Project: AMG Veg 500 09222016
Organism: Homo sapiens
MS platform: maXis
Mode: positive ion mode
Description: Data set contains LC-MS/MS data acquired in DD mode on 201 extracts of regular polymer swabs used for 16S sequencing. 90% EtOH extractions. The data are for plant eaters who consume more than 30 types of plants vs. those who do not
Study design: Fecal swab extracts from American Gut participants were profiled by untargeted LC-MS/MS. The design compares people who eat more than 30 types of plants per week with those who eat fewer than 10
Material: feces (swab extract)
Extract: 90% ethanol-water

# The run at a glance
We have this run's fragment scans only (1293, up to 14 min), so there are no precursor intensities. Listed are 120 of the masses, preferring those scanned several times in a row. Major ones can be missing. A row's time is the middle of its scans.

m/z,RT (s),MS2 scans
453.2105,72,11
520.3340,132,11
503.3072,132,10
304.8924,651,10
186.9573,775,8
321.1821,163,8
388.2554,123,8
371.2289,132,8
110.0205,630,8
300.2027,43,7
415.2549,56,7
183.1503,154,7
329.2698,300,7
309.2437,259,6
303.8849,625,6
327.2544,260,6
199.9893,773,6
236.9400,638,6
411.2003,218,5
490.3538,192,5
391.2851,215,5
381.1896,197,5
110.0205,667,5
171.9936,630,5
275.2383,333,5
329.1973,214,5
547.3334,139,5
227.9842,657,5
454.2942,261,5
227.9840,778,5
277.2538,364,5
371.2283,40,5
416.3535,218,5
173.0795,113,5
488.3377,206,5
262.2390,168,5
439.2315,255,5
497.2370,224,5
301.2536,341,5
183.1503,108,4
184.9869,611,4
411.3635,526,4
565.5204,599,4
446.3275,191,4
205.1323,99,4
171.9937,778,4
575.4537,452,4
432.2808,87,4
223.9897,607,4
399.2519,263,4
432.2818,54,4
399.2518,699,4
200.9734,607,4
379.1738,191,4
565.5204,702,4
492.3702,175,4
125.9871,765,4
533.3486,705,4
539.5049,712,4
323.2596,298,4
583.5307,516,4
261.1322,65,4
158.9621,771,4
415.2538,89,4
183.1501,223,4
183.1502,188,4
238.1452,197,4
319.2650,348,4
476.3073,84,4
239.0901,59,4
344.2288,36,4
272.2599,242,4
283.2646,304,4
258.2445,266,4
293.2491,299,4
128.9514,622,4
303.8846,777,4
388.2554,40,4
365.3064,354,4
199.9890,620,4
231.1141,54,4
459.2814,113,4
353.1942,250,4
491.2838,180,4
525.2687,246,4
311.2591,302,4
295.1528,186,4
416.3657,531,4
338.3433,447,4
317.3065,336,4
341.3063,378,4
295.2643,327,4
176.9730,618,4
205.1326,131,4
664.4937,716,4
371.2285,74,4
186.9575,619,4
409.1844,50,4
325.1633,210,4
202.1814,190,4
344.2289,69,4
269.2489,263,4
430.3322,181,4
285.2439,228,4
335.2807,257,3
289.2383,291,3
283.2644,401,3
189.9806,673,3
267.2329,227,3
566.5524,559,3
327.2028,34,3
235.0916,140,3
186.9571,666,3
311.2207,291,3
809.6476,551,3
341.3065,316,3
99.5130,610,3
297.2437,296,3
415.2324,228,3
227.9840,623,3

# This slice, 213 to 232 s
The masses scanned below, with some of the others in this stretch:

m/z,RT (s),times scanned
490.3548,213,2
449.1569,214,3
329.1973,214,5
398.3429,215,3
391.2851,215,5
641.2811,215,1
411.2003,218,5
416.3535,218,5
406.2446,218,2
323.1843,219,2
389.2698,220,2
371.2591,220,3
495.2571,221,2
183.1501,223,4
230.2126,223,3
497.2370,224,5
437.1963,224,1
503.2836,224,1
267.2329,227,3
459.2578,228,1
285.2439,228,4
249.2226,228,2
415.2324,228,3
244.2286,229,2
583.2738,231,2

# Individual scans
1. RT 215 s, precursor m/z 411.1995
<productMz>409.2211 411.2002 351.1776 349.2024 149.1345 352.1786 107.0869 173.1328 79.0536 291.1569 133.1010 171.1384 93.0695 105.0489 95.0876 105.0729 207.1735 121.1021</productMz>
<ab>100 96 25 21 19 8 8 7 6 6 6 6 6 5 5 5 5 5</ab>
Ion formula C19H32NaO8+; adduct and structure open. This scan alone may not settle the call.

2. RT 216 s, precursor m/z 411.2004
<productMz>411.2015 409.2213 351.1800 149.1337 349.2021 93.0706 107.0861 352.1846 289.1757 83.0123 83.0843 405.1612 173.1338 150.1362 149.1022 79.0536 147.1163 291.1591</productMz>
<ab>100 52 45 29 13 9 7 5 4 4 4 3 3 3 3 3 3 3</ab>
Likely formula C19H32O8 ([M+Na]+, ion C19H32NaO8+). This scan alone may not settle the call.
Fragment ions: m/z 79.0536 C6H7+; m/z 83.0123 C4H3O2+; m/z 93.0706 C7H9+; m/z 107.0861 C8H11+; m/z 147.1163 C11H15+; m/z 149.1337 C11H17+; m/z 173.1338 C13H17+; m/z 291.1591 C17H23O4+; m/z 411.2015 C19H32NaO8+ precursor

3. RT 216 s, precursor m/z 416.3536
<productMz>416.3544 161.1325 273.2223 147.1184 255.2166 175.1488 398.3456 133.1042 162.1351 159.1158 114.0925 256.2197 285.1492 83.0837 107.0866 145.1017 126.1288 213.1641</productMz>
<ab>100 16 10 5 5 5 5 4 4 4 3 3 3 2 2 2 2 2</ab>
Tentatively Tomatidine, CC1CCC2(NC1)OC1CC3C4CCC5CC(O)CCC5(C)C4CCC3(C)C1C2C (C27H45NO2, [M+H]+). Class: Steroids and steroid derivatives.
Ranked candidates for C27H45NO2 [M+H]+: 0.58 Tomatidine, CC1CCC2(NC1)OC1CC3C4CCC5CC(O)CCC5(C)C4CCC3(C)C1C2C; 0.07 C=C(CN)CCC1OC2CC3C4CCC5CC(O)CCC5(C)C4CCC3(C)C2C1C; 0.06 CC1C2C(CC3C4CCC5CC(O)CCC5(C)C4CCC32C)OC12CCCCN2C; 0.29 not listed
Fragment ions: m/z 107.0866 C8H11+; m/z 114.0925 C6H12NO+; m/z 126.1288 C8H16N+; m/z 145.1017 C11H13+; m/z 161.1325 C12H17+; m/z 175.1488 C13H19+; m/z 213.1641 C16H21+; m/z 256.2197 C19H28+•; m/z 273.2223 C19H29O+; m/z 416.3544 C27H46NO2+ precursor

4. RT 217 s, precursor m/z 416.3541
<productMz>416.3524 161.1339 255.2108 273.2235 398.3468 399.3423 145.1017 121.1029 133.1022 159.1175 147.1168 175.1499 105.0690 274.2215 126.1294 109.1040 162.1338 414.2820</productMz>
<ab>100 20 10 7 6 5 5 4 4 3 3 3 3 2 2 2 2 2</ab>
Ion formula C27H46NO2+; adduct and structure open. This scan alone may not settle the call.

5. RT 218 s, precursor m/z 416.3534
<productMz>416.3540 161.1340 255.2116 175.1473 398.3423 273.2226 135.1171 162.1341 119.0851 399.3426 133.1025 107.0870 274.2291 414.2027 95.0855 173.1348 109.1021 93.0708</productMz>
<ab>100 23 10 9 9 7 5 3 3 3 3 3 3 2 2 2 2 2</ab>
Ion formula C27H46NO2+; adduct and structure open.

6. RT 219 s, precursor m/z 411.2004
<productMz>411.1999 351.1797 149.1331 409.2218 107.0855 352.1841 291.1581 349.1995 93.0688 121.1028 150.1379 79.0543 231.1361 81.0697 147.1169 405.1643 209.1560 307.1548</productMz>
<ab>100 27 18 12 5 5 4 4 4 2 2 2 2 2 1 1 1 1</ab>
Likely formula C19H32O8 ([M+Na]+, ion C19H32NaO8+). Class: Carboxylic acids and derivatives.
Fragment ions: m/z 79.0543 C6H7+; m/z 81.0697 C6H9+; m/z 107.0855 C8H11+; m/z 147.1169 C11H15+; m/z 149.1331 C11H17+; m/z 231.1361 C13H20NaO2+; m/z 291.1581 C15H24NaO4+; m/z 307.1548 C17H23O5+; m/z 349.1995 C18H30NaO5+ (loss of CH2O3); m/z 351.1797 C17H28NaO6+ (loss of C2H4O2); m/z 411.1999 C19H32NaO8+ precursor

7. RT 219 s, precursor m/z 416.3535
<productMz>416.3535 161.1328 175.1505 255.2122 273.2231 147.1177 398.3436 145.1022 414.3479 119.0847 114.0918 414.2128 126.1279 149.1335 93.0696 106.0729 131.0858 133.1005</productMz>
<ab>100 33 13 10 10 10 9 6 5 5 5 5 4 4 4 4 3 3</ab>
Tentatively Tomatidine, CC1CCC2(NC1)OC1CC3C4CCC5CC(O)CCC5(C)C4CCC3(C)C1C2C (C27H45NO2, [M+H]+). Class: Steroids and steroid derivatives.
Ranked candidates for C27H45NO2 [M+H]+: 0.58 Tomatidine, CC1CCC2(NC1)OC1CC3C4CCC5CC(O)CCC5(C)C4CCC3(C)C1C2C; 0.04 Teinemine, CC1CCC(C(C)C2C(O)CC3C4CC=C5CC(O)CCC5(C)C4CCC32C)NC1; 0.38 not listed
Fragment ions: m/z 93.0696 C7H9+; m/z 114.0918 C6H12NO+; m/z 126.1279 C8H16N+; m/z 131.0858 C10H11+; m/z 145.1022 C11H13+; m/z 147.1177 C11H15+; m/z 149.1335 C11H17+; m/z 161.1328 C12H17+; m/z 255.2122 C19H27+; m/z 273.2231 C19H29O+; m/z 398.3436 C27H44NO+ (loss of H2O); m/z 416.3535 C27H46NO2+ precursor

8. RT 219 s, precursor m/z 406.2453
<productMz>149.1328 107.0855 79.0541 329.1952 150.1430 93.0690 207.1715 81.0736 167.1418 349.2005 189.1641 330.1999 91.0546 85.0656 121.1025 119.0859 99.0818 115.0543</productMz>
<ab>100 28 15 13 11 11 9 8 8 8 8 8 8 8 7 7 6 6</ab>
Appears at about the same time as scan 2, and together they fit one molecule, C19H32O8, as [M+Na]+ there and [M+NH4]+ here. So this ion is probably C19H36NO8+.
Fragment ions: m/z 79.0541 C6H7+; m/z 85.0656 C5H9O+; m/z 91.0546 C7H7+; m/z 107.0855 C8H11+; m/z 115.0543 C9H7+; m/z 119.0859 C9H11+; m/z 149.1328 C11H17+; m/z 189.1641 C14H21+

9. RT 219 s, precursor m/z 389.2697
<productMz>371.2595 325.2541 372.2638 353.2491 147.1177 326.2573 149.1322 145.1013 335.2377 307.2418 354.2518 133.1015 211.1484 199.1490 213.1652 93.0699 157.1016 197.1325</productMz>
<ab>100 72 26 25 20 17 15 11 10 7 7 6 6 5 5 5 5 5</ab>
[M+H]+ of C24H36O4; a weak lead is 3,12-Diketocholanic acid, CC(CCC(=O)O)C1CCC2C3CCC4CC(=O)CCC4(C)C3CC(=O)C12C or something close to it. Class: Steroids and steroid derivatives.
Ranked candidates for C24H36O4 [M+H]+: 0.32 3,12-Diketocholanic acid, CC(CCC(=O)O)C1CCC2C3CCC4CC(=O)CCC4(C)C3CC(=O)C12C; 0.05 7,12-Dioxo-5beta-cholan-24-oic acid, CC(CCC(=O)O)C1CCC2C3C(=O)CC4CCCCC4(C)C3CC(=O)C12C; 0.63 not listed
Fragment ions: m/z 93.0699 C7H9+; m/z 133.1015 C10H13+; m/z 145.1013 C11H13+; m/z 147.1177 C11H15+; m/z 149.1322 C11H17+; m/z 157.1016 C12H13+; m/z 197.1325 C15H17+; m/z 199.1490 C15H19+; m/z 211.1484 C16H19+; m/z 213.1652 C16H21+; m/z 307.2418 C23H31+; m/z 325.2541 C23H33O+ (loss of CH2O2 + H2O); m/z 335.2377 C24H31O+ (loss of 3 H2O); m/z 353.2491 C24H33O2+ (loss of 2 H2O); m/z 371.2595 C24H35O3+ (loss of H2O)

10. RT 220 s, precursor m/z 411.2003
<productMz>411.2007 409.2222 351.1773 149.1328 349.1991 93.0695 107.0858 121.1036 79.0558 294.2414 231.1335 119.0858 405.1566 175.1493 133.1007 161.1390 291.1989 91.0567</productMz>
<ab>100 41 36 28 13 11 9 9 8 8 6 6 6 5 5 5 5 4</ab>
Likely formula C19H32O8 ([M+Na]+, ion C19H32NaO8+).
Fragment ions: m/z 93.0695 C7H9+; m/z 107.0858 C8H11+; m/z 119.0858 C9H11+; m/z 133.1007 C10H13+; m/z 149.1328 C11H17+; m/z 175.1493 C13H19+; m/z 349.1991 C18H30NaO5+ (loss of CH2O3); m/z 351.1773 C17H28NaO6+ (loss of C2H4O2); m/z 411.2007 C19H32NaO8+ precursor

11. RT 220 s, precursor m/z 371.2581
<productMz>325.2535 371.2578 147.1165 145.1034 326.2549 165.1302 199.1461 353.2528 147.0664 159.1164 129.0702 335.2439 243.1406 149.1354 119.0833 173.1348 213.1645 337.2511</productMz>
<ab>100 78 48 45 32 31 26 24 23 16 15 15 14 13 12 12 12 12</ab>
Elutes with scan 9, and the two masses fit one molecule, C24H36O4, as [M+H]+ there and [M+H-H2O]+ here. That would make the ion C24H35O3+.

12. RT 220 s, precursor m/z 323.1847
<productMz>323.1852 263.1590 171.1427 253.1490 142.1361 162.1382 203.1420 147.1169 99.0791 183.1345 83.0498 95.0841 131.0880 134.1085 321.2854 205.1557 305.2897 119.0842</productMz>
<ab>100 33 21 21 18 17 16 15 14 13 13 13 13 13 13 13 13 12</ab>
Ion formula probably C16H28NaO5+. This scan alone may not settle the call.

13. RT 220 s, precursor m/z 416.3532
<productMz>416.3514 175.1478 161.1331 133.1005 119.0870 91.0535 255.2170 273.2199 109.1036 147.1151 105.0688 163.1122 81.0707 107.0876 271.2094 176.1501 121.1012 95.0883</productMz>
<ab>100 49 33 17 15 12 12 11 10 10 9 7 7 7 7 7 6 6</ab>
Tentatively Tomatidine, CC1CCC2(NC1)OC1CC3C4CCC5CC(O)CCC5(C)C4CCC3(C)C1C2C (C27H45NO2, [M+H]+).

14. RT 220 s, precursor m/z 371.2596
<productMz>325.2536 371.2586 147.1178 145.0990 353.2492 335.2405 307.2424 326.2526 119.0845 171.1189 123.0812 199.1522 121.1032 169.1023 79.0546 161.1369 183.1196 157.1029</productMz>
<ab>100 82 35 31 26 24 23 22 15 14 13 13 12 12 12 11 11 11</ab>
Comes out with scan 9, and the two masses fit one molecule, C24H36O4, as [M+H]+ there and [M+H-H2O]+ here. So this ion is probably C24H35O3+.
Fragment ions: m/z 79.0546 C6H7+; m/z 123.0812 C8H11O+; m/z 147.1178 C11H15+; m/z 169.1023 C13H13+; m/z 307.2424 C23H31+ (loss of CH2O2 + H2O); m/z 325.2536 C23H33O+ (loss of CH2O2); m/z 353.2492 C24H33O2+ (loss of H2O); m/z 371.2586 C24H35O3+ precursor

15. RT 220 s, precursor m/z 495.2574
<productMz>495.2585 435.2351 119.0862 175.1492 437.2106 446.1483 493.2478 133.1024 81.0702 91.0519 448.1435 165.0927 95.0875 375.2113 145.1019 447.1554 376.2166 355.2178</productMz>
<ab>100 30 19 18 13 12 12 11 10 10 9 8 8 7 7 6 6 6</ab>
Ion formula probably C24H40NaO9+.

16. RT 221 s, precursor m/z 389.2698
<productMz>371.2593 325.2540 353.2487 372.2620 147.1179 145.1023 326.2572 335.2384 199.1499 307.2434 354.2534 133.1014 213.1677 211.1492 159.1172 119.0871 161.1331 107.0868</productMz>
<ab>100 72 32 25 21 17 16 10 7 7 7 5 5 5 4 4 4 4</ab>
Ion formula C24H37O4+; adduct and structure open. Class: Steroids and steroid derivatives.
Fragment ions: m/z 133.1014 C10H13+; m/z 145.1023 C11H13+; m/z 147.1179 C11H15+; m/z 159.1172 C12H15+; m/z 211.1492 C16H19+; m/z 307.2434 C23H31+; m/z 325.2540 C23H33O+ (loss of CH2O2 + H2O); m/z 335.2384 C24H31O+ (loss of 3 H2O); m/z 353.2487 C24H33O2+ (loss of 2 H2O); m/z 371.2593 C24H35O3+ (loss of H2O)

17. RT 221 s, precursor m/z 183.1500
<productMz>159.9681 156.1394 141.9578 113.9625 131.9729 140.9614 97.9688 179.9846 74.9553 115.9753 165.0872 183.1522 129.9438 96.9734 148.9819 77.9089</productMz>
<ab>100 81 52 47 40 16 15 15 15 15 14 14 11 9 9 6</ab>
Likely formula C10H18N2O ([M+H]+, ion C10H19N2O+). Some main peaks are unassigned, so the spectrum may be mixed.

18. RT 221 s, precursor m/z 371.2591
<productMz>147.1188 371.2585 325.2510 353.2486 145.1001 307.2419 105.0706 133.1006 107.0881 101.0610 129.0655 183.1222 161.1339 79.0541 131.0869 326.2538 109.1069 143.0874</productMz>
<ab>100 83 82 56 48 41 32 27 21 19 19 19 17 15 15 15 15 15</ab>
Appears at about the same time as scan 9, and together they fit one molecule, C24H36O4, as [M+H]+ there and [M+H-H2O]+ here. That would make the ion C24H35O3+.

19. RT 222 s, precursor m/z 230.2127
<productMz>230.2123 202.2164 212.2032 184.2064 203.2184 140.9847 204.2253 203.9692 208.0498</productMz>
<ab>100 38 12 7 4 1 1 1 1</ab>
Likely formula C13H27NO2 ([M+H]+, ion C13H28NO2+). This scan alone may not settle the call.
Fragment ions: m/z 184.2064 C12H26N+ (loss of CH2O2); m/z 202.2164 C12H28NO+ (loss of CO); m/z 230.2123 C13H28NO2+ precursor

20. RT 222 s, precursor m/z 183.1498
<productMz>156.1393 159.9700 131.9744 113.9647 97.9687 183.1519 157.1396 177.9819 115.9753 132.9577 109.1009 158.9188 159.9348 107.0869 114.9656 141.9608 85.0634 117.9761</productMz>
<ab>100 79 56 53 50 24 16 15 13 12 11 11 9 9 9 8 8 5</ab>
Likely formula C10H18N2O ([M+H]+, ion C10H19N2O+). Some main peaks are unassigned, so the spectrum may be mixed.

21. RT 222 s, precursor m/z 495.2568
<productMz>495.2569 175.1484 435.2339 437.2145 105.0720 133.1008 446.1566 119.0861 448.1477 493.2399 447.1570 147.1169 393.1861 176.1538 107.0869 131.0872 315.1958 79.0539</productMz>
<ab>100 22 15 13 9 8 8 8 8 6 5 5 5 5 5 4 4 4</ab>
Small ions: 147.1169 C11H15+, 119.0861 C9H11+, 79.0539 C6H7+. No confident formula. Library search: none.

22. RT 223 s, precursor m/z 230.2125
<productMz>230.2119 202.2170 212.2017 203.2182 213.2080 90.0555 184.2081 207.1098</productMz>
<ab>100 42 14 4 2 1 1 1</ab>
Likely formula C13H27NO2 ([M+H]+, ion C13H28NO2+). This scan alone may not settle the call.
Fragment ions: m/z 202.2170 C12H28NO+ (loss of CO); m/z 212.2017 C13H26NO+ (loss of H2O); m/z 230.2119 C13H28NO2+ precursor

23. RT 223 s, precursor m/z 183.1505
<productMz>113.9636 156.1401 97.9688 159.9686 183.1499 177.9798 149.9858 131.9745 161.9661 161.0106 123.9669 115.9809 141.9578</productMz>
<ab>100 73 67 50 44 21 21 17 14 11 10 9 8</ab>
Ion formula C10H19N2O+; adduct and structure open. This scan alone may not settle the call. Some main peaks are unassigned, so the spectrum may be mixed.

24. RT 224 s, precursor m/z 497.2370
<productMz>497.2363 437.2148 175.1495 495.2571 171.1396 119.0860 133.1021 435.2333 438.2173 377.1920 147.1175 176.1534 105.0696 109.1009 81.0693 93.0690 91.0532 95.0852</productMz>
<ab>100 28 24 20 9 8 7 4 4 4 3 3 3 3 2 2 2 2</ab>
Ion formula probably C23H38NaO10+.
Fragment ions: m/z 81.0693 C6H9+; m/z 95.0852 C7H11+; m/z 105.0696 C8H9+; m/z 109.1009 C8H13+; m/z 119.0860 C9H11+; m/z 133.1021 C10H13+; m/z 147.1175 C11H15+; m/z 175.1495 C13H19+; m/z 437.2148 C21H34NaO8+ (loss of C2H4O2); m/z 497.2363 C23H38NaO10+ precursor

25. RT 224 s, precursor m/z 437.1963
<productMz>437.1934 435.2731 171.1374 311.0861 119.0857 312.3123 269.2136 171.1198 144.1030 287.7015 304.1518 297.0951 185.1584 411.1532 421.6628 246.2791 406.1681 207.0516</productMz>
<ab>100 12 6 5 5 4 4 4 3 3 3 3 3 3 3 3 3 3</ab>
Ion formula probably C24H30NaO6+. This scan alone may not settle the call.

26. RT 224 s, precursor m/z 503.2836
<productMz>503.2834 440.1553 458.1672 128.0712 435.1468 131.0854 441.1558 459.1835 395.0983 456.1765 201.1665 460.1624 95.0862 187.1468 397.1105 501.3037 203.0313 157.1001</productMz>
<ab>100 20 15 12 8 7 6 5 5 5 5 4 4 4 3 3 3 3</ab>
Ion formula probably C27H44NaO5S+. This ion alone may not settle the call.

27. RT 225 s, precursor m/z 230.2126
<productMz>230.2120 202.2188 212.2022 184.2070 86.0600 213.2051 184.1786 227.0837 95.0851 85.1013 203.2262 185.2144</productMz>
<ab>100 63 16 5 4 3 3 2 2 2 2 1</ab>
Ion formula C13H28NO2+; adduct and structure open. This scan alone may not settle the call.

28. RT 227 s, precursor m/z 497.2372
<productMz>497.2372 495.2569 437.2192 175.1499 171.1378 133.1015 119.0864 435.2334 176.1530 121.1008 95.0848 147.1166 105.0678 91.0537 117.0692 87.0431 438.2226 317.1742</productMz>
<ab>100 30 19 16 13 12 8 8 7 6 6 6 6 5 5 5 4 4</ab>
Ion formula probably C23H38NaO10+.
Fragment ions: m/z 91.0537 C7H7+; m/z 95.0848 C7H11+; m/z 119.0864 C9H11+; m/z 121.1008 C9H13+; m/z 133.1015 C10H13+; m/z 147.1166 C11H15+; m/z 171.1378 C10H19O2+; m/z 317.1742 C17H26NaO4+; m/z 437.2192 C23H33O8+; m/z 497.2372 C23H38NaO10+ precursor

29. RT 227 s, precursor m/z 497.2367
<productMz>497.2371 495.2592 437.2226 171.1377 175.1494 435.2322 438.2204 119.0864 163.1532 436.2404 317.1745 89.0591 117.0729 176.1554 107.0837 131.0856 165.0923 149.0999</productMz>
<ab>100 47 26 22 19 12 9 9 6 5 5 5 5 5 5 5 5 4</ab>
Small ions: 131.0856 C10H11+, 119.0864 C9H11+. No confident formula. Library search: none.

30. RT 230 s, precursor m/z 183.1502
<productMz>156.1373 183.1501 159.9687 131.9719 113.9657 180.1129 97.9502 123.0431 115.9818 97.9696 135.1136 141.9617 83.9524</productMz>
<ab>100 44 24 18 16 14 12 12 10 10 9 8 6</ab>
Ion formula probably C10H19N2O+. This scan alone may not settle the call.

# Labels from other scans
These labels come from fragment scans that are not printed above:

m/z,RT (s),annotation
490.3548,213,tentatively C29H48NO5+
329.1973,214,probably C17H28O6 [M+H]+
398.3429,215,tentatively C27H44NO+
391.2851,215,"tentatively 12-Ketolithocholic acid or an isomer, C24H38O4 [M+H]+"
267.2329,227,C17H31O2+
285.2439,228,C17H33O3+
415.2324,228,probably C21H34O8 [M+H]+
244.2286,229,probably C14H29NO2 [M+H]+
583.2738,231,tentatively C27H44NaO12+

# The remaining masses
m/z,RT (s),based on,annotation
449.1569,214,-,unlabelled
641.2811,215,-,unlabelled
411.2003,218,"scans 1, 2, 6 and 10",probably C19H32O8 [M+Na]+
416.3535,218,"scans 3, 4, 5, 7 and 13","tentatively Tomatidine, C27H45NO2 [M+H]+"
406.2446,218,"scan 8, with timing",probably [M+NH4]+ of the molecule that gives 411.2003 (C19H32O8)
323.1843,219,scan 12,tentatively C16H28NaO5+
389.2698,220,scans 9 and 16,"tentatively 3,12-Diketocholanic acid or an isomer, C24H36O4 [M+H]+"
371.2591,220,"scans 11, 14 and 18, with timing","probably [M+H-H2O]+ of the molecule that gives 389.2698 (tentatively 3,12-Diketocholanic acid or an isomer)"
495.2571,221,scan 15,tentatively C24H40NaO9+
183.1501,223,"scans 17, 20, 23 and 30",probably C10H18N2O [M+H]+ (the spectrum may be mixed)
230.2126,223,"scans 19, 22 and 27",probably C13H27NO2 [M+H]+
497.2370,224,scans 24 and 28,tentatively C23H38NaO10+
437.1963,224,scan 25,tentatively C24H30NaO6+
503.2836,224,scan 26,tentatively C27H44NaO5S+
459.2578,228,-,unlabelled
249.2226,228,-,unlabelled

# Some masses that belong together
- At 218 s, 2 masses probably come from one molecule, C19H32O8: 411.2003 [M+Na]+ and 406.2446 [M+NH4]+.
- At 220 s, 2 masses probably come from one molecule, tentatively 3,12-Diketocholanic acid or an isomer (C24H36O4): 389.2698 [M+H]+ and 371.2591 [M+H-H2O]+.